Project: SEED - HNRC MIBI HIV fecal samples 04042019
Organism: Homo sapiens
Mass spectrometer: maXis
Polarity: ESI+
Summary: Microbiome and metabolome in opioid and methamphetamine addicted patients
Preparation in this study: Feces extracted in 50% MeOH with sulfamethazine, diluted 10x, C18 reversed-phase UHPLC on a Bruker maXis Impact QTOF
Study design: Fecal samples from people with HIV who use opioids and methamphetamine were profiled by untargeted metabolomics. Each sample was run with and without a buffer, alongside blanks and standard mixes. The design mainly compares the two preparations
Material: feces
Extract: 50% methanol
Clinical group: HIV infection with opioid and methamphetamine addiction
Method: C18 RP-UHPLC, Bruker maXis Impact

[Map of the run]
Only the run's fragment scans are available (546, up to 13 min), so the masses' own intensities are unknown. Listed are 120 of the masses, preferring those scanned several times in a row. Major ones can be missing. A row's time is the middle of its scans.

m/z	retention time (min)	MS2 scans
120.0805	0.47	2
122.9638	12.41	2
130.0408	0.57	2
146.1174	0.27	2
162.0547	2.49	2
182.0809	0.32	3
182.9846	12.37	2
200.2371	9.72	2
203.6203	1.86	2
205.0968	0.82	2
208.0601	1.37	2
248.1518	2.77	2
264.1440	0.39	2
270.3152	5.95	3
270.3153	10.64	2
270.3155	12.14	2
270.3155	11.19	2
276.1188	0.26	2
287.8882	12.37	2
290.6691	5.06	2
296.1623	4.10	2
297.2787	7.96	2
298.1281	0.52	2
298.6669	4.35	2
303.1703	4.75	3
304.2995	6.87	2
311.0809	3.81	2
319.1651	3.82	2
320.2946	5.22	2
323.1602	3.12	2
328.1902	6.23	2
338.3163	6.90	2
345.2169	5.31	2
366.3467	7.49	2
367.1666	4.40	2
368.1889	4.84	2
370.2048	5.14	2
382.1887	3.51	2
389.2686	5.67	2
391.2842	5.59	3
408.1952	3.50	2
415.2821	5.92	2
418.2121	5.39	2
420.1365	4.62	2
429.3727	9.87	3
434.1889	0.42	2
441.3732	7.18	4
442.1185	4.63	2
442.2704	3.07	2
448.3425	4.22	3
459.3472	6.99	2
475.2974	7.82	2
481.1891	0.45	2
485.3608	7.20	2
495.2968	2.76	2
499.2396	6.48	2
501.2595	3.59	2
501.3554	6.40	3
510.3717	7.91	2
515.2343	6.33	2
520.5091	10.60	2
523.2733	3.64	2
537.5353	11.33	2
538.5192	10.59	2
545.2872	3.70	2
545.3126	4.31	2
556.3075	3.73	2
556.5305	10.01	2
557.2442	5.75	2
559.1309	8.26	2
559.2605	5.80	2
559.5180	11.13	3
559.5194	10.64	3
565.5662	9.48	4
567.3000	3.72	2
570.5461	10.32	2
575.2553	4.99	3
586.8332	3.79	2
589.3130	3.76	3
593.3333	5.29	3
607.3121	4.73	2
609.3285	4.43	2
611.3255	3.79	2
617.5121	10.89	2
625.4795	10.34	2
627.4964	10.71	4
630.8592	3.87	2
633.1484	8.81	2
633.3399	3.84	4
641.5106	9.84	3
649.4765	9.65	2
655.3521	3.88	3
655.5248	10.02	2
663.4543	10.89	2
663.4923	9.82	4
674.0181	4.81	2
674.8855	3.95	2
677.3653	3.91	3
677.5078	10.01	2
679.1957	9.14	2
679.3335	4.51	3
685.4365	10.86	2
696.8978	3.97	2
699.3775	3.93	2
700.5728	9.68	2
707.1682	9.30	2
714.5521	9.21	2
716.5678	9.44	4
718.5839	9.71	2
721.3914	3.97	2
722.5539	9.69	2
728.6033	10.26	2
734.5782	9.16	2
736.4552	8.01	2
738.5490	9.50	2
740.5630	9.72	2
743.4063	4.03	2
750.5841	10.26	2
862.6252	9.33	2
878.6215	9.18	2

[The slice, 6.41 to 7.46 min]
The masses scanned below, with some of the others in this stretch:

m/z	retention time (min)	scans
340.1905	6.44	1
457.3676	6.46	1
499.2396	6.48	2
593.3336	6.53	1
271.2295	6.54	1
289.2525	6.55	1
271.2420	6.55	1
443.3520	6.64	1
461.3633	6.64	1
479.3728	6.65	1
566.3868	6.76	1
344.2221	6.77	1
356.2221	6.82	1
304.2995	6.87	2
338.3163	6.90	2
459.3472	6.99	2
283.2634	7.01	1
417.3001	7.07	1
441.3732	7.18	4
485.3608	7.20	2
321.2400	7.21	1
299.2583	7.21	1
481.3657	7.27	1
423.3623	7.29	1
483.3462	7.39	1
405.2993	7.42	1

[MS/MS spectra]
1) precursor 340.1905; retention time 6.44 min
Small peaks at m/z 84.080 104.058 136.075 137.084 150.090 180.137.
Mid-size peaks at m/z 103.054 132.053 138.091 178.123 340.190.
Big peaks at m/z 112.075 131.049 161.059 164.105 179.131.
Composition C21H26NO3+; not identified further. (p = 0.99). Class: Benzodioxoles.
Annotated peaks:
- 103.054 C8H7+
- 112.075 C6H10NO+
- 131.049 C9H7O+
- 138.091 C8H12NO+
- 161.059 C10H9O2+ loss of C11H17NO
- 178.123 C11H16NO+ loss of C10H10O2
- 179.131 C11H17NO+•
- 340.190 precursor

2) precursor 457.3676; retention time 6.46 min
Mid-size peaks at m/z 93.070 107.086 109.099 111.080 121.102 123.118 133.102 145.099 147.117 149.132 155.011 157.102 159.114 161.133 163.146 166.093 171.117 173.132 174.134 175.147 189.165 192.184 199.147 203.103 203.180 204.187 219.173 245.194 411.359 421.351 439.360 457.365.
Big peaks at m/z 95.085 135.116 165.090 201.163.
Ion C30H49O3+, likely [M+H]+ of C30H48O3; structure open. (p = 0.91). Class: Prenol lipids.
Possible structures for C30H48O3 [M+H]+ (probability):
- Bacosine, C=C(C)C1CCC2(C)CCC3(C(=O)O)C(CCC4C5(C)CCC(O)C(C)(C)C5CCC43C)C12 (0.06)
- Oleanolic acid, CC1(C)CCC2(C(=O)O)CCC3(C)C(=CCC4C5(C)CCC(O)C(C)(C)C5CCC43C)C2C1 (0.05)
- CCC(C)=CCCC(C)=CCCC(C)=CCCC(C)(O)CCc1c(C)c(O)c(C)c(C)c1O (0.05)
- Ursolic acid, CC1CCC2(C(=O)O)CCC3(C)C(=CCC4C5(C)CCC(O)C(C)(C)C5CCC43C)C2C1C (0.04)
- Betulinic Acid, C=C(C)C1CCC2(C(=O)O)CCC3(C)C(CCC4C5(C)CCC(O)C(C)(C)C5CCC43C)C12 (0.04)
- something else (0.76)
Annotated peaks:
- 93.070 C7H9+
- 95.085 C7H11+
- 107.086 C8H11+
- 111.080 C7H11O+
- 121.102 C9H13+
- 135.116 C10H15+
- 147.117 C11H15+
- 149.132 C11H17+
- 161.133 C12H17+
- 165.090 C10H13O2+
- 171.117 C13H15+
- 173.132 C13H17+
- 175.147 C13H19+
- 201.163 C15H21+
- 203.180 C15H23+
- 219.173 C15H23O+
- 457.365 precursor

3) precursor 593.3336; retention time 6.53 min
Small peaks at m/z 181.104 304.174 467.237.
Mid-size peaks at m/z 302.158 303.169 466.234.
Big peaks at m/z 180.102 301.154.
Ion C33H45N4O6+, likely [M+H]+ of C33H44N4O6; structure open. (p = 0.98). Class: Tetrapyrroles and derivatives.
Possible structures for C33H44N4O6 [M+H]+ (probability):
- Urobilinogen, CCC1=C(C)C(Cc2[nH]c(Cc3[nH]c(CC4NC(=O)C(C)=C4CC)c(C)c3CCC(=O)O)c(CCC(=O)O)c2C)NC1=O (0.45)
- something else (0.55)
Annotated peaks:
- 180.102 C10H14NO2+
- 301.154 C17H21N2O3+
- 303.169 C17H23N2O3+

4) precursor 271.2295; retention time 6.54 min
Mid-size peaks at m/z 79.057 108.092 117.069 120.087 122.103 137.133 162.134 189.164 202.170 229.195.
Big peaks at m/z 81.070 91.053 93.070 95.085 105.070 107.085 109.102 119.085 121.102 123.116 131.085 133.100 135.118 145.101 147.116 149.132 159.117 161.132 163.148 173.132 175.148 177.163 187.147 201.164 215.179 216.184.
No confident formula. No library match.

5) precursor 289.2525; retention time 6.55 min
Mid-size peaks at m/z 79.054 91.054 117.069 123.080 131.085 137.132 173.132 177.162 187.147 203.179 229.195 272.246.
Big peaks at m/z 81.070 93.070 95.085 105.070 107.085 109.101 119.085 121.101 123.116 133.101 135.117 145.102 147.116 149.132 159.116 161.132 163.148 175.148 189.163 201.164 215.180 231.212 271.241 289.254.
Composition C20H33O+; not identified further. (p = 1.00).
Annotated peaks:
- 79.054 C6H7+
- 81.070 C6H9+
- 91.054 C7H7+ loss of C13H26O
- 93.070 C7H9+ loss of C13H24O
- 95.085 C7H11+ loss of C13H22O
- 105.070 C8H9+ loss of C12H24O
- 107.085 C8H11+ loss of C12H22O
- 109.101 C8H13+ loss of C12H20O
- 117.069 C9H9+ loss of C11H24O
- 119.085 C9H11+ loss of C11H22O
- 121.101 C9H13+ loss of C11H20O
- 123.080 C8H11O+ loss of C12H22
- 123.116 C9H15+ loss of C11H18O
- 131.085 C10H11+ loss of C10H22O
- 133.101 C10H13+ loss of C10H20O
- 135.117 C10H15+ loss of C10H18O
- 137.132 C10H17+ loss of C10H16O
- 147.116 C11H15+ loss of C9H18O
- 149.132 C11H17+ loss of C9H16O
- 159.116 C12H15+ loss of C8H18O
- 161.132 C12H17+ loss of C8H16O
- 163.148 C12H19+ loss of C8H14O
- 173.132 C13H17+ loss of C7H16O
- 175.148 C13H19+ loss of C7H14O
- 189.163 C14H21+ loss of C6H12O
- 201.164 C15H21+ loss of C5H12O
- 203.179 C15H23+ loss of C5H10O
- 215.180 C16H23+ loss of C4H10O
- 229.195 C17H25+ loss of C3H8O
- 271.241 C20H31+ loss of H2O
- 289.254 precursor

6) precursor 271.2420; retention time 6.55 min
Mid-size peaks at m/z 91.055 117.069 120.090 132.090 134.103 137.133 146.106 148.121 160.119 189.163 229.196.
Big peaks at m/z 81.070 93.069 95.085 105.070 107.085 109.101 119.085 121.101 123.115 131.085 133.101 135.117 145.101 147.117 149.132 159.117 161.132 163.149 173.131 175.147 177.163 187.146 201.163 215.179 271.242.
Composition C20H31+; not identified further. (p = 1.00).
Annotated peaks:
- 81.070 C6H9+ loss of C14H22
- 93.069 C7H9+ loss of C13H22
- 95.085 C7H11+ loss of C13H20
- 105.070 C8H9+ loss of C12H22
- 107.085 C8H11+ loss of C12H20
- 109.101 C8H13+ loss of C12H18
- 119.085 C9H11+ loss of C11H20
- 121.101 C9H13+ loss of C11H18
- 131.085 C10H11+ loss of C10H20
- 133.101 C10H13+ loss of C10H18
- 135.117 C10H15+ loss of C10H16
- 137.133 C10H17+ loss of C10H14
- 145.101 C11H13+ loss of C9H18
- 147.117 C11H15+ loss of C9H16
- 149.132 C11H17+ loss of C9H14
- 159.117 C12H15+ loss of C8H16
- 161.132 C12H17+ loss of C8H14
- 163.149 C12H19+ loss of C8H12
- 175.147 C13H19+ loss of C7H12
- 177.163 C13H21+ loss of C7H10
- 189.163 C14H21+ loss of C6H10
- 201.163 C15H21+ loss of C5H10
- 215.179 C16H23+ loss of C4H8
- 229.196 C17H25+ loss of C3H6
- 271.242 precursor

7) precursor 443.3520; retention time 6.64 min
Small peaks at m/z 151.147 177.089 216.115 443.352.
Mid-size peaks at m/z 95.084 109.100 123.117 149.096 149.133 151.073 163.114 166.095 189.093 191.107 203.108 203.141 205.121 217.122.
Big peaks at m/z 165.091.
Composition C29H47O3+; not identified further. (p = 1.00). Class: Prenol lipids.
Possible structures (probability):
- 13'-carboxy-alpha-tocopherol, Cc1c(C)c2c(c(C)c1O)CCC(C)(CCCC(C)CCCC(C)CCCC(C)C(=O)O)O2 as [M+H-H2O]+ (0.09)
- CC(C)=CCCC(C)=CCCC(C)=CCCC(C)(O)CCc1c(C)c(C)c(O)c(O)c1C as [M+H]+ (0.06)
- CC(C)=CCCC(C)=CCCC(C)=CCCC(C)(O)CCc1c(C)c(O)c(C)c(C)c1O as [M+H]+ (0.06)
- CC(C)=CCCC(C)=CCCC(C)=CCCC(C)(O)CCc1c(C)c(C)c(C)c(O)c1O as [M+H]+ (0.05)
- something else (0.74)
Annotated peaks:
- 109.100 C8H13+
- 123.117 C9H15+
- 149.096 C10H13O+
- 149.133 C11H17+
- 151.147 C11H19+
- 165.091 C10H13O2+
- 191.107 C12H15O2+
- 205.121 C13H17O2+
- 217.122 C14H17O2+
- 443.352 precursor

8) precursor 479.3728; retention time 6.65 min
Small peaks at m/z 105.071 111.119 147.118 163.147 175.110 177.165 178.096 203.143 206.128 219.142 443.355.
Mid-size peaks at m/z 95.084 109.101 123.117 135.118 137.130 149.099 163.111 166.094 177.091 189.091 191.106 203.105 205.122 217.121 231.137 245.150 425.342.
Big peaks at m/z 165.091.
Ion C29H51O5+, likely [M+H]+ of C29H50O5; structure open. (p = 0.96). Class: Prenol lipids.
Possible structures for C29H50O5 [M+H]+ (probability):
- Cc1c(C)c2c(c(C)c1O)CCC(C)(CCCC(C)CCCC(C)(O)CCC(O)C(C)(C)O)O2 (0.29)
- Cc1c(C)c2c(c(C)c1O)CCC(C)(CCCC(CO)CCCC(CO)CCCC(C)CO)O2 (0.09)
- CCC(O)C(O)CCC(C)(O)CCCC(C)CCCC1(C)CCc2c(C)c(O)c(C)c(C)c2O1 (0.08)
- something else (0.54)
Annotated peaks:
- 109.101 C8H13+
- 123.117 C9H15+
- 163.111 C11H15O+
- 163.147 C12H19+
- 165.091 C10H13O2+
- 177.091 C11H13O2+
- 189.091 C12H13O2+
- 191.106 C12H15O2+
- 203.143 C14H19O+
- 205.122 C13H17O2+
- 217.121 C14H17O2+
- 231.137 C15H19O2+

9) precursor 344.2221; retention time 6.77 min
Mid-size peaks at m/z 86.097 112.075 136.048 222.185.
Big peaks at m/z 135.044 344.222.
Neutral formula C21H29NO3 ([M+H]+); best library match Piperolein B, SMILES O1COc2cc(C=CCCCCCCC(=O)N3CCCCC3)ccc21. Belongs to Organoheterocyclic compounds > Benzodioxoles.
Annotated peaks:
- 86.097 C5H12N+ (piece *N1CCCCC1)
- 112.075 C6H10NO+ (piece *C(=O)N1CCCCC1)
- 135.044 C8H7O2+
- 222.185 C14H24NO+ (piece *C=CCCCCCCC(=O)N1CCCCC1)
- 344.222 precursor

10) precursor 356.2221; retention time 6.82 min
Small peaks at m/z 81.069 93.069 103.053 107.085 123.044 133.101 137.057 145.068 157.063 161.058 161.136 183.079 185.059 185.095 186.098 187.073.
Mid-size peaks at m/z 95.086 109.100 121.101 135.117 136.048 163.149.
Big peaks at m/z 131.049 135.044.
Composition C22H30NO3+; not identified further. (p = 1.00). Class: Benzodioxoles.
Annotated peaks:
- 93.069 C7H9+
- 95.086 C7H11+
- 103.053 C8H7+
- 109.100 C8H13+
- 121.101 C9H13+
- 131.049 C9H7O+
- 133.101 C10H13+
- 135.044 C8H7O2+
- 135.117 C10H15+
- 185.095 C13H13O+ loss of C9H17NO2

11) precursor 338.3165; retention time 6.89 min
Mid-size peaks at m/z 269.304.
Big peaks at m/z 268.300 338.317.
Tentative formulas, best first: C20H40N3O+ 0.64. Top candidate: [M+H]+ of C20H39N3O. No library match.

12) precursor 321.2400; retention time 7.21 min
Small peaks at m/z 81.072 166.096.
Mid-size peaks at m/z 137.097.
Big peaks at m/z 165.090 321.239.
Tentative composition C18H34NaO3+. This scan alone may not settle the call.

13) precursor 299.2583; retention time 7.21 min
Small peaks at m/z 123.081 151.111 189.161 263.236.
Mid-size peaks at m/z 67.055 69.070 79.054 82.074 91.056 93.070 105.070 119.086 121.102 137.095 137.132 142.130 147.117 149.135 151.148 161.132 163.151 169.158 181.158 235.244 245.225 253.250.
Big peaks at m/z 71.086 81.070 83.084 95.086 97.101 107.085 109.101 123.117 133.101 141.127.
Tentatively 10-Oxooctadecanoic acid, CCCCCCCCC(=O)CCCCCCCCC(=O)O (C18H34O3, [M+H]+). (p = 0.65). Class: Fatty Acyls.
Possible structures for C18H34O3 [M+H]+ (probability):
- 10-Oxooctadecanoic acid, CCCCCCCCC(=O)CCCCCCCCC(=O)O (0.65)
- something else (0.35)
Annotated peaks:
- 69.070 C5H9+
- 71.086 C5H11+
- 79.054 C6H7+
- 81.070 C6H9+
- 83.084 C6H11+
- 93.070 C7H9+
- 95.086 C7H11+
- 97.101 C7H13+
- 105.070 C8H9+
- 107.085 C8H11+
- 109.101 C8H13+ loss of C10H22O3
- 119.086 C9H11+
- 121.102 C9H13+
- 123.081 C8H11O+
- 123.117 C9H15+ loss of C9H20O3
- 133.101 C10H13+
- 137.095 C9H13O+
- 137.132 C10H17+ loss of C8H18O3
- 141.127 C9H17O+ loss of C9H18O2
- 147.117 C11H15+
- 151.111 C10H15O+
- 151.148 C11H19+ loss of C7H16O3
- 161.132 C12H17+
- 169.158 C11H21O+ loss of C7H14O2
- 181.158 C12H21O+ loss of C6H14O2
- 245.225 C18H29+ loss of 3 H2O
- 263.236 C18H31O+ loss of 2 H2O

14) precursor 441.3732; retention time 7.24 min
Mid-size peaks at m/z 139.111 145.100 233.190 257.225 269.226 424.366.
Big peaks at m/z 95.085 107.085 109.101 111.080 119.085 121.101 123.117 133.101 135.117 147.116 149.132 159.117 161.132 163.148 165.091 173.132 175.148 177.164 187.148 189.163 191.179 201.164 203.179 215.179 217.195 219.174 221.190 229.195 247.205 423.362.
Composition C30H49O2+; not identified further. (p = 1.00). Class: Prenol lipids.
Annotated peaks:
- 95.085 C7H11+
- 107.085 C8H11+
- 109.101 C8H13+
- 111.080 C7H11O+
- 119.085 C9H11+
- 121.101 C9H13+
- 123.117 C9H15+
- 133.101 C10H13+
- 135.117 C10H15+
- 139.111 C9H15O+
- 147.116 C11H15+
- 149.132 C11H17+
- 159.117 C12H15+
- 161.132 C12H17+
- 163.148 C12H19+
- 165.091 C10H13O2+
- 173.132 C13H17+
- 175.148 C13H19+
- 177.164 C13H21+
- 187.148 C14H19+
- 189.163 C14H21+
- 191.179 C14H23+
- 201.164 C15H21+
- 203.179 C15H23+
- 215.179 C16H23+
- 217.195 C16H25+
- 219.174 C15H23O+
- 221.190 C15H25O+
- 229.195 C17H25+
- 233.190 C16H25O+
- 247.205 C17H27O+ loss of C13H22O
- 257.225 C19H29+ loss of C11H20O2
- 269.226 C20H29+ loss of C10H20O2
- 423.362 C30H47O+ loss of H2O

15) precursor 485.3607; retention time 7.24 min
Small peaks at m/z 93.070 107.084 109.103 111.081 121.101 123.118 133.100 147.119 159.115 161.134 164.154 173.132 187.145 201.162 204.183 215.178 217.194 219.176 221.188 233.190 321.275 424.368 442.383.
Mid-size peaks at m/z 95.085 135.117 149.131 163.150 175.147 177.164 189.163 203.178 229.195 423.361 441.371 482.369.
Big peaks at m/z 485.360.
Neutral losses: CO2 to 441.371. Small ions: 173.132 C13H17+, 135.117 C10H15+, 121.101 C9H13+. No confident formula. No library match.

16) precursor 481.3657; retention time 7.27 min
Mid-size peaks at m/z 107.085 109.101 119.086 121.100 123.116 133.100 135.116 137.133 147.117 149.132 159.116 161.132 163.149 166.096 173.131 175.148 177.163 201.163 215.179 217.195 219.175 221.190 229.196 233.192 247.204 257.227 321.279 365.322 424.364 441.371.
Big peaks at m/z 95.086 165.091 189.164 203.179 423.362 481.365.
Ion C30H50NaO3+, likely [M+Na]+ of C30H50O3; structure open. (p = 0.85).
Annotated peaks:
- 95.086 C7H11+
- 107.085 C8H11+
- 109.101 C8H13+
- 119.086 C9H11+
- 121.100 C9H13+
- 123.116 C9H15+
- 133.100 C10H13+
- 135.116 C10H15+
- 137.133 C10H17+
- 147.117 C11H15+
- 149.132 C11H17+
- 159.116 C12H15+
- 161.132 C12H17+
- 163.149 C12H19+
- 165.091 C10H13O2+
- 175.148 C13H19+
- 177.163 C13H21+
- 189.164 C14H21+
- 201.163 C15H21+
- 203.179 C15H23+
- 215.179 C16H23+
- 217.195 C16H25+
- 221.190 C15H25O+
- 257.227 C19H29+
- 321.279 C21H37O2+ loss of C9H13NaO
- 423.362 C30H47O+
- 441.371 C30H49O2+ loss of HNaO
- 481.365 precursor

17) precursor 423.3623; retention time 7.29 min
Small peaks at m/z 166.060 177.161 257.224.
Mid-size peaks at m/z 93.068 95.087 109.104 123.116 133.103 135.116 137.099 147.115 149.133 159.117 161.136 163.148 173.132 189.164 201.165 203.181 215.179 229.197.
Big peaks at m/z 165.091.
Comes out with scan 16, and together they fit one molecule, C30H50O3, as [M+Na]+ there and [M+H-2H2O]+ here. That would make the ion C30H47O+.

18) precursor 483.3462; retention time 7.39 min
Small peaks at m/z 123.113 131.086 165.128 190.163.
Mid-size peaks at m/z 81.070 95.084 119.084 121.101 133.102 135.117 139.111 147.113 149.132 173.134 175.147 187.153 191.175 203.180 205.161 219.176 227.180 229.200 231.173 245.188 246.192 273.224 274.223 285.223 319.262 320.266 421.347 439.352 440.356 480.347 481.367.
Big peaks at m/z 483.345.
Tentative composition C31H47O4+.

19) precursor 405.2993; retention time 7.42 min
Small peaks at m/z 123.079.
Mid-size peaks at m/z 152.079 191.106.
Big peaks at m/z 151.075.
Composition C25H41O4+; not identified further. This scan alone may not settle the call. (p = 0.92).
Possible structures for C25H40O4 [M+H]+ (probability):
- 11'-Carboxy-gamma-chromanol, Cc1c(O)cc2c(c1C)OC(C)(CCCC(C)CCCC(C)CCC(=O)O)CC2 (0.17)
- something else (0.83)
Annotated peaks:
- 151.075 C9H11O2+
- 191.106 C12H15O2+

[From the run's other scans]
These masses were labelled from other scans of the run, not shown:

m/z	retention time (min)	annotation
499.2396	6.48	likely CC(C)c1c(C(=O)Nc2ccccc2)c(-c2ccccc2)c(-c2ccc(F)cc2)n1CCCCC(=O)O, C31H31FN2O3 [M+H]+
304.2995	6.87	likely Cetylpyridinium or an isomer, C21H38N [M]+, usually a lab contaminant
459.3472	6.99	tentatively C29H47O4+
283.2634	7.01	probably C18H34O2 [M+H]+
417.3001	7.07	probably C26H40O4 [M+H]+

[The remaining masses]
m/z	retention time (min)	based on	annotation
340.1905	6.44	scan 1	C21H26NO3+
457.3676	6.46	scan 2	probably C30H48O3 [M+H]+
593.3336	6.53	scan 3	probably C33H44N4O6 [M+H]+
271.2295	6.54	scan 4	unassigned
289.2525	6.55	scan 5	C20H33O+
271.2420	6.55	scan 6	C20H31+
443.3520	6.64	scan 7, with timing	probably [M+H-2H2O]+ of the molecule that gives 479.3728 (C29H50O5)
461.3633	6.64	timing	probably [M+H-H2O]+ of the molecule that gives 479.3728 (C29H50O5)
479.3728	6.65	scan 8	probably C29H50O5 [M+H]+
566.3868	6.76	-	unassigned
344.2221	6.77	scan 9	putatively Piperolein B, C21H29NO3 [M+H]+
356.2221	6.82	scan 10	C22H30NO3+
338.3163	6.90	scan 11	unassigned
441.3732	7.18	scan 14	C30H49O2+
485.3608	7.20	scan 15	unassigned
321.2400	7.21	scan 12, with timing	probably [M+Na]+ of the molecule that gives 299.2583 (tentatively 10-Oxooctadecanoic acid)
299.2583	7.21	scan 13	tentatively 10-Oxooctadecanoic acid, C18H34O3 [M+H]+
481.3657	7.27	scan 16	probably C30H50O3 [M+Na]+
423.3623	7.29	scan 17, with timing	probably [M+H-2H2O]+ of the molecule that gives 481.3657 (C30H50O3)
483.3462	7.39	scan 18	tentatively C31H47O4+
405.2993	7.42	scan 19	probably C25H41O4+

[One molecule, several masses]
- At 6.65 min, 3 masses probably come from one molecule, C29H50O5: 479.3728 [M+H]+, 461.3633 [M+H-H2O]+ and 443.3520 [M+H-2H2O]+.
- At 7.21 min, 2 masses probably come from one molecule, tentatively 10-Oxooctadecanoic acid (C18H34O3): 299.2583 [M+H]+ and 321.2400 [M+Na]+.
- At 7.27 min, 2 masses probably come from one molecule, C30H50O3: 481.3657 [M+Na]+ and 423.3623 [M+H-2H2O]+.